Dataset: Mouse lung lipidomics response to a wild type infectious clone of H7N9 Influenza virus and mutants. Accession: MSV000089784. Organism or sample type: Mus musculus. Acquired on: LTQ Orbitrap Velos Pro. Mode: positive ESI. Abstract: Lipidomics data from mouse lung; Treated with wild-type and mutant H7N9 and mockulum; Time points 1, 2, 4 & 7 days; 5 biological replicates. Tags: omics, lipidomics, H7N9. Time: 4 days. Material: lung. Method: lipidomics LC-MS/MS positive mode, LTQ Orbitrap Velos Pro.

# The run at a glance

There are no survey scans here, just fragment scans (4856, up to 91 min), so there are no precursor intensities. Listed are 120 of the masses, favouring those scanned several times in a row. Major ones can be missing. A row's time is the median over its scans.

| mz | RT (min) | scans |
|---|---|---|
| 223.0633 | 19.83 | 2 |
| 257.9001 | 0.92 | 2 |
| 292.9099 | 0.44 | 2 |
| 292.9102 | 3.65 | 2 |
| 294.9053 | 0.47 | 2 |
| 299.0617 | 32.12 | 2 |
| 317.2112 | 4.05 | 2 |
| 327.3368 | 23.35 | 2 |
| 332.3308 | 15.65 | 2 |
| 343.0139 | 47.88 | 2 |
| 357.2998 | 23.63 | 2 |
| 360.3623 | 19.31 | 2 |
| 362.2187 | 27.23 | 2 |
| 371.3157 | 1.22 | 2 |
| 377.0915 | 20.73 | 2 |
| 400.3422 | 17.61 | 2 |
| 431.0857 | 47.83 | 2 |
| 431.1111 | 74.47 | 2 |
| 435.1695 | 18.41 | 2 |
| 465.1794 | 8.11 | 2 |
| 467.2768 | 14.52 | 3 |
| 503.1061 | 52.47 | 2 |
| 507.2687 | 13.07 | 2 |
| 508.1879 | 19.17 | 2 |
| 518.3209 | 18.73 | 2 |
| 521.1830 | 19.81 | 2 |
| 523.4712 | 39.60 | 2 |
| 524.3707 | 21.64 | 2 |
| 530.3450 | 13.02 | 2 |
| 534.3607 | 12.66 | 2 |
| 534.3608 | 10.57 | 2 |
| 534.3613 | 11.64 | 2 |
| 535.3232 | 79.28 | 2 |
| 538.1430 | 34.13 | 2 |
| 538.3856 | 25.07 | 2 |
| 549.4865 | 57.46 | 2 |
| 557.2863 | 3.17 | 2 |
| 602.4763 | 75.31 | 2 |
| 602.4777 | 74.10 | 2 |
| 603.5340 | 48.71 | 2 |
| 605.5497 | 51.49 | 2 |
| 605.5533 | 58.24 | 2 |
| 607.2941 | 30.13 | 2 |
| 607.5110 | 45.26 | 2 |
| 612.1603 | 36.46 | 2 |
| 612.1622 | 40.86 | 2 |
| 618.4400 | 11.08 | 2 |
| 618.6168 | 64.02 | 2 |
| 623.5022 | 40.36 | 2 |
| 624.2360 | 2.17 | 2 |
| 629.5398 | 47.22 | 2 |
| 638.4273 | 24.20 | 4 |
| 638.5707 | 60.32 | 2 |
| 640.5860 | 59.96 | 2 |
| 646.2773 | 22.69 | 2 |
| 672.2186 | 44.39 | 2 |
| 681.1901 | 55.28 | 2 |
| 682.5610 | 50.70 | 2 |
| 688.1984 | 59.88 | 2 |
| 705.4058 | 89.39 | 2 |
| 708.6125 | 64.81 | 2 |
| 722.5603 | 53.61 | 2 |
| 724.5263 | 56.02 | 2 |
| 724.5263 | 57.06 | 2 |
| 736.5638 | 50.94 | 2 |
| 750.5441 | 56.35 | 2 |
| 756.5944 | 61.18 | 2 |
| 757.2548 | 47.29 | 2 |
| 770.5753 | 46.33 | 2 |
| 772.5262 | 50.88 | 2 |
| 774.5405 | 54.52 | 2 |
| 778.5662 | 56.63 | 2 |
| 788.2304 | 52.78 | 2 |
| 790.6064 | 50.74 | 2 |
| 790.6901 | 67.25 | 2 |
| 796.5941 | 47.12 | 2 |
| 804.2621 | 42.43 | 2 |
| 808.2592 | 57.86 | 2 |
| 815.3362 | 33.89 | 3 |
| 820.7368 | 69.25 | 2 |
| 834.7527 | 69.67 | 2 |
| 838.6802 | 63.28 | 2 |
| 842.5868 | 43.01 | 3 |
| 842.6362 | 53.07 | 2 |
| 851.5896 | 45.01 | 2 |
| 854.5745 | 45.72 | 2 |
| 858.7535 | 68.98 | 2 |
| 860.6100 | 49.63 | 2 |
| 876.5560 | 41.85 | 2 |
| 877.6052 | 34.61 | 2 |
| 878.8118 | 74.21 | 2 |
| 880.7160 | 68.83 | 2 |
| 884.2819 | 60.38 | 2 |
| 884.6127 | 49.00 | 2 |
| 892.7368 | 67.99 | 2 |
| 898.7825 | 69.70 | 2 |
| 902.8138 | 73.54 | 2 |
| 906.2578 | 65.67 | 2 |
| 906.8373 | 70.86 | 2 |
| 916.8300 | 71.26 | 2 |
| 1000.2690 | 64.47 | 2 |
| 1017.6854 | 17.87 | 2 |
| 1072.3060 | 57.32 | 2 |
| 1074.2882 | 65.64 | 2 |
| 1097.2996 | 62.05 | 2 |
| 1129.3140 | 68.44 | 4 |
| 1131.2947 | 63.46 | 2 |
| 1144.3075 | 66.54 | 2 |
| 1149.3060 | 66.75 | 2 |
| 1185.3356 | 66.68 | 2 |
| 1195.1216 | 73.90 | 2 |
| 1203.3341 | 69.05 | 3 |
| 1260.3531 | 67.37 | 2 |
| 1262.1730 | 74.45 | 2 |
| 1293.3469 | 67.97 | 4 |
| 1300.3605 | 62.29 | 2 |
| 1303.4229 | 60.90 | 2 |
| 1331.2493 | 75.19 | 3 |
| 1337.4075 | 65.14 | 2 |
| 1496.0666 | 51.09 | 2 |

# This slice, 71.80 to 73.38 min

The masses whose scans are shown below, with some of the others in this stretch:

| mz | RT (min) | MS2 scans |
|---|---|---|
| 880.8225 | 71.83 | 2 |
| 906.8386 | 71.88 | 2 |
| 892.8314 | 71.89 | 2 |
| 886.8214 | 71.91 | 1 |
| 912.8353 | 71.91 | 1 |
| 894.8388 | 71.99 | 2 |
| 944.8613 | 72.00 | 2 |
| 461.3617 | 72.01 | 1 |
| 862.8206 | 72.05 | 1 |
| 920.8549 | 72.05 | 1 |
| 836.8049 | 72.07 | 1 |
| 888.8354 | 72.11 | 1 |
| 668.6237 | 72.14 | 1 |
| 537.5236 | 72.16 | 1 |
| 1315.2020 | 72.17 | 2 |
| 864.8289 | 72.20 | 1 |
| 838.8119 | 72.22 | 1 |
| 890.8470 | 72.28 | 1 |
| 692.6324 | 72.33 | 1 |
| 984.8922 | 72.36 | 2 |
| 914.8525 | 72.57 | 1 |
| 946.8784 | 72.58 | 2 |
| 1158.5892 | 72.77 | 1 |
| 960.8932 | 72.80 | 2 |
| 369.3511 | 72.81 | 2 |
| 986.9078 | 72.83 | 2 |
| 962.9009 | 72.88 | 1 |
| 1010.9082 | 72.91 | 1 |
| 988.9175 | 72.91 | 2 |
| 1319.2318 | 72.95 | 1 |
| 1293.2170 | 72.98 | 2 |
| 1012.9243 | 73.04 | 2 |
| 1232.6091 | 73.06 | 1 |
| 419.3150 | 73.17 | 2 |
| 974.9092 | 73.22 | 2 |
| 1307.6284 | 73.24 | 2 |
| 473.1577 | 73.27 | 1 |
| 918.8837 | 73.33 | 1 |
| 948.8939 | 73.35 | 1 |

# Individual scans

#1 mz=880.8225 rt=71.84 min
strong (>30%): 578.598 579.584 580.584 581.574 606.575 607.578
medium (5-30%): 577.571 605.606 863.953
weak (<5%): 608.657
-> Best ion formula, uncertain: C55H108NO6+. The selected precursor is its M+2 isotope peak.

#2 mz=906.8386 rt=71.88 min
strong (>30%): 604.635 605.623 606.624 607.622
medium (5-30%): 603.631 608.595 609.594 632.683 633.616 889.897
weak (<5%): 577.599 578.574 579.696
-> Best ion formula, uncertain: C57H110NO6+. The selected precursor is its M+2 isotope peak.

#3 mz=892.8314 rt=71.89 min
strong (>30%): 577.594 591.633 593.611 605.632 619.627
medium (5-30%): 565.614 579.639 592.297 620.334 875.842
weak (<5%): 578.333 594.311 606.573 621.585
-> Best ion formula, uncertain: C56H110NO6+. Confidence 0.60.
Fragment ions:
  577.594 C39H77O2+

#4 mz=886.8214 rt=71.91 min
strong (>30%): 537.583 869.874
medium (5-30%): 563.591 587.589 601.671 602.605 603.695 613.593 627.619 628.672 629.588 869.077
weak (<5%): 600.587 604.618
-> Best ion formula, uncertain: C57H108NO5+. Some main peaks are unassigned, so the spectrum may be mixed.

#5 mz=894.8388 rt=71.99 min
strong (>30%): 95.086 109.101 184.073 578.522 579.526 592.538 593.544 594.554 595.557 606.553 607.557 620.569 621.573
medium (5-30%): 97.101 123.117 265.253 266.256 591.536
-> Fragments with one fitting formula: 123.117 C9H15+, 109.101 C8H13+, 97.101 C7H13+, 95.086 C7H11+.

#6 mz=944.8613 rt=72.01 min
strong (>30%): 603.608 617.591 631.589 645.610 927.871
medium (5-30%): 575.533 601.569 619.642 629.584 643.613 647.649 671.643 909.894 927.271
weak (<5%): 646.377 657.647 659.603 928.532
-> Best ion formula, uncertain: C60H114NO6+.

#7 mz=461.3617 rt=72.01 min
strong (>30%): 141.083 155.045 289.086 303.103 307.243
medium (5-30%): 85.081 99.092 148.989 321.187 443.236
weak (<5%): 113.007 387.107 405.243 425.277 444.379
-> Fragments with one fitting formula: 155.045 C6H7N2O3+, 99.092 C5H11N2+.

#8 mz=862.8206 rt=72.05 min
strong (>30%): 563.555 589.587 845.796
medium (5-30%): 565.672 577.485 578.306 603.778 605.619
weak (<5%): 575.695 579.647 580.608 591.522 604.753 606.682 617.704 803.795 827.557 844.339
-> Best ion formula, uncertain: C55H108NO5+.

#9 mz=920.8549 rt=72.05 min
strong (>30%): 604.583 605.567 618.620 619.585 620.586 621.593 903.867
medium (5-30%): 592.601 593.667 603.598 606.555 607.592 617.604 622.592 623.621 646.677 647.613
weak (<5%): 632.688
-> Best ion formula, uncertain: C58H112NO6+. The selected precursor is its M+2 isotope peak.

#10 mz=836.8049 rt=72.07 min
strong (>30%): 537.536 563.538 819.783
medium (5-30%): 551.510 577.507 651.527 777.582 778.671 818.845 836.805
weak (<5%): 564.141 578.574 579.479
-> Best ion formula, uncertain: C53H106NO5+.
Fragment ions:
  836.805 C53H106NO5+ (precursor)
  819.783 C53H103O5+ loss of NH3
  563.538 C37H71O3+

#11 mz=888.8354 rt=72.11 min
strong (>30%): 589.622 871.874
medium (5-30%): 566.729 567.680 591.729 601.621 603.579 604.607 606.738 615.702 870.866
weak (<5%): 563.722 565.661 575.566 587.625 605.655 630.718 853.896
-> Best ion formula, uncertain: C57H110NO5+. This scan alone may not settle the call.

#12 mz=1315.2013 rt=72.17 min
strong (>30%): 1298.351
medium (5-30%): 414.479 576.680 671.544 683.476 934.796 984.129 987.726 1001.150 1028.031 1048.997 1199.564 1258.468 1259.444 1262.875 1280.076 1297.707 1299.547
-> Best ion formula, uncertain: C90H156NO4+. This ion alone may not settle the call. Some main peaks are unassigned, so the spectrum may be mixed.

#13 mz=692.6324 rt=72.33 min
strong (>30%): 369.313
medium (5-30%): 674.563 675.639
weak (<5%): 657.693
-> Best ion formula, uncertain: C47H82NO2+. This scan alone may not settle the call.

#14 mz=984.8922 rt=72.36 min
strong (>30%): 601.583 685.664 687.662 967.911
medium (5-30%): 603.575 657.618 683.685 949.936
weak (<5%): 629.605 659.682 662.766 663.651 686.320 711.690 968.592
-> Composition C63H118NO6+; not identified further. This scan alone may not settle the call.

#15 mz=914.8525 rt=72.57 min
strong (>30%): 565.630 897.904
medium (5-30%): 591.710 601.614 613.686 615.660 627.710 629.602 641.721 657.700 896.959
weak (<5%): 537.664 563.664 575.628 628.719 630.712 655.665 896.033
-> Best ion formula, uncertain: C59H112NO5+. This scan alone may not settle the call. Some main peaks are unassigned, so the spectrum may be mixed.

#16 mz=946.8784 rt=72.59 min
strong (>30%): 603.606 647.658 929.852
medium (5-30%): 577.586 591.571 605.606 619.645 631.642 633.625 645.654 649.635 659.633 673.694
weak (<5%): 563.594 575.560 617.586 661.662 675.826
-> Composition C60H116NO6+; not identified further. Confidence 0.93.
Fragment ions:
  929.852 C60H113O6+ loss of NH3
  659.633 C44H83O3+
  645.654 C44H85O2+
  617.586 C41H77O3+
  603.606 C41H79O2+
  591.571 C39H75O3+

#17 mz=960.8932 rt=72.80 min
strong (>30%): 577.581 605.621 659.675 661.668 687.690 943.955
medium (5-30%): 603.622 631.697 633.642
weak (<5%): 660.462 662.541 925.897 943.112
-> Composition C61H118NO6+; not identified further. This scan alone may not settle the call. Confidence 0.98.
Fragment ions:
  605.621 C41H81O2+

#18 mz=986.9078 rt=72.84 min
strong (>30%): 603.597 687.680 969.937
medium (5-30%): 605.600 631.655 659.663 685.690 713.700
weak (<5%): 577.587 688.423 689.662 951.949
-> Composition C63H120NO6+; not identified further. This scan alone may not settle the call.

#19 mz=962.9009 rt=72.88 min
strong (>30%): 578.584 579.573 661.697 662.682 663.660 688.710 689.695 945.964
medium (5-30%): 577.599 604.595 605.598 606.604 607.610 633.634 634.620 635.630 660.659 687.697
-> Best ion formula, uncertain: C61H118NO6+. The selected precursor is its M+2 isotope peak.

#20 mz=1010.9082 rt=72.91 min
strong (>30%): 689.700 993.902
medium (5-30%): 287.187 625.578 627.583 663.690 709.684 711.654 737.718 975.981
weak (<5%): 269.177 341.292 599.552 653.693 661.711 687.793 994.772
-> Composition C65H120NO6+; not identified further.

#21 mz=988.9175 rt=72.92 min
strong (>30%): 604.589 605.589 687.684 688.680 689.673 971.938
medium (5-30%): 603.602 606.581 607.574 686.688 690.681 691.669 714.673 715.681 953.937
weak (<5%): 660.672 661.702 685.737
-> Best ion formula, uncertain: C63H120NO6+. The selected precursor is its M+2 isotope peak.

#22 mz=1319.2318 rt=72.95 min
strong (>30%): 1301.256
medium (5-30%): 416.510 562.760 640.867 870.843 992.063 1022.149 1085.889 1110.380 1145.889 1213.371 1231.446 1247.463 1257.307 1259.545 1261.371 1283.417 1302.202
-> Best ion formula, uncertain: C90H160NO4+. This ion alone may not settle the call.

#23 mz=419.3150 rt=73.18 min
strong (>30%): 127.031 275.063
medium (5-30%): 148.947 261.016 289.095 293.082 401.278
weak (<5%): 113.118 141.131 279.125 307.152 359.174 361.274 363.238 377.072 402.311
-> Composition C26H43O4+; not identified further. This scan alone may not settle the call. Some main peaks are unassigned, so the spectrum may be mixed.

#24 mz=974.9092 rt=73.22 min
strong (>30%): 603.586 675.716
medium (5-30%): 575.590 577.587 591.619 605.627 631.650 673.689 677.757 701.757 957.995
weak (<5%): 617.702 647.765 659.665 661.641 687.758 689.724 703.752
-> Best ion formula, uncertain: C62H120NO6+.

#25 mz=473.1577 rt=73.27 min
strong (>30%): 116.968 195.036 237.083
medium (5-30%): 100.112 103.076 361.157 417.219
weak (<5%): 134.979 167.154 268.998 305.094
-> Fragments with one fitting formula: 103.076 C5H11O2+, 100.112 C6H14N+.

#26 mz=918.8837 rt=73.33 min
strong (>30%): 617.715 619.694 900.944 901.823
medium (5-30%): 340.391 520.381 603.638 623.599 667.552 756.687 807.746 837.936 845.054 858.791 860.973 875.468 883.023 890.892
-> Best ion formula, uncertain: C59H116NO5+.

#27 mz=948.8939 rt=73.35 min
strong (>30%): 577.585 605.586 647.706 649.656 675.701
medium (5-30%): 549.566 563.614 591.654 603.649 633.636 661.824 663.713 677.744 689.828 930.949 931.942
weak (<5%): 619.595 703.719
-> Best ion formula, uncertain: C60H118NO6+.

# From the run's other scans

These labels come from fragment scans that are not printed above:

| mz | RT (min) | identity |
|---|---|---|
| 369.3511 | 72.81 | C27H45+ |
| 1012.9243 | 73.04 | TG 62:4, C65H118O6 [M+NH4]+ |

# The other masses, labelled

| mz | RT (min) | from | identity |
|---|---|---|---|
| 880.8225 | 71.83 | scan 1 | perhaps an isotope peak of C55H108NO6+ |
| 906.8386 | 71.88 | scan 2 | perhaps an isotope peak of C57H110NO6+ |
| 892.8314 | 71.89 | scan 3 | tentatively C56H110NO6+ |
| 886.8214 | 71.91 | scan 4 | tentatively C57H108NO5+ (the spectrum may be mixed) |
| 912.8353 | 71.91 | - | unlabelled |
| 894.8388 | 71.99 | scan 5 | unlabelled |
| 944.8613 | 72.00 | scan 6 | tentatively C60H114NO6+ |
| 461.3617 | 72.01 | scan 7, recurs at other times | unlabelled (perhaps background, or a peak's tail) |
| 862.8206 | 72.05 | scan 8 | tentatively C55H108NO5+ |
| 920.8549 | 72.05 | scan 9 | perhaps an isotope peak of C58H112NO6+ |
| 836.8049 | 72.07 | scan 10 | tentatively C53H106NO5+ |
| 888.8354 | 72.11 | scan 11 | tentatively C57H110NO5+ |
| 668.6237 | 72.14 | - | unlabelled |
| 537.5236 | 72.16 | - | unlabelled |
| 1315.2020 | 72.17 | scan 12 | tentatively C90H156NO4+ (the spectrum may be mixed) |
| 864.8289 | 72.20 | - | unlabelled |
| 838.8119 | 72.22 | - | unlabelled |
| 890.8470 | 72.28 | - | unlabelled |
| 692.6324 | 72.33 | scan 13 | tentatively C47H82NO2+ |
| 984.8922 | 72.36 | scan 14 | probably C63H118NO6+ |
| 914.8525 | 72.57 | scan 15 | tentatively C59H112NO5+ (the spectrum may be mixed) |
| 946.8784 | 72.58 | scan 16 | C60H116NO6+ |
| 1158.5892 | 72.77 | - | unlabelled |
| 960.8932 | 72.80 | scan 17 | probably C61H118NO6+ |
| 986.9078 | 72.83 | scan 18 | probably C63H120NO6+ |
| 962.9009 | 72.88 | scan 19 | perhaps an isotope peak of C61H118NO6+ |
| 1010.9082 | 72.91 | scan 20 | probably C65H120NO6+ |
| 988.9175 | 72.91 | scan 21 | perhaps an isotope peak of C63H120NO6+ |
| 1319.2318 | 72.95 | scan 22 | tentatively C90H160NO4+ |
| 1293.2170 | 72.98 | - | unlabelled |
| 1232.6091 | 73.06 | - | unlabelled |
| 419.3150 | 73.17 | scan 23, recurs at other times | probably C26H43O4+ (the spectrum may be mixed) (perhaps background, or a peak's tail) |
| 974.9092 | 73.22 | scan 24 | tentatively C62H120NO6+ |
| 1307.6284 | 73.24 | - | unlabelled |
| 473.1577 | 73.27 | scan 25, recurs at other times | unlabelled (perhaps background, or a peak's tail) |
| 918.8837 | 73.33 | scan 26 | tentatively C59H116NO5+ |
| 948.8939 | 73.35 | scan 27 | tentatively C60H118NO6+ |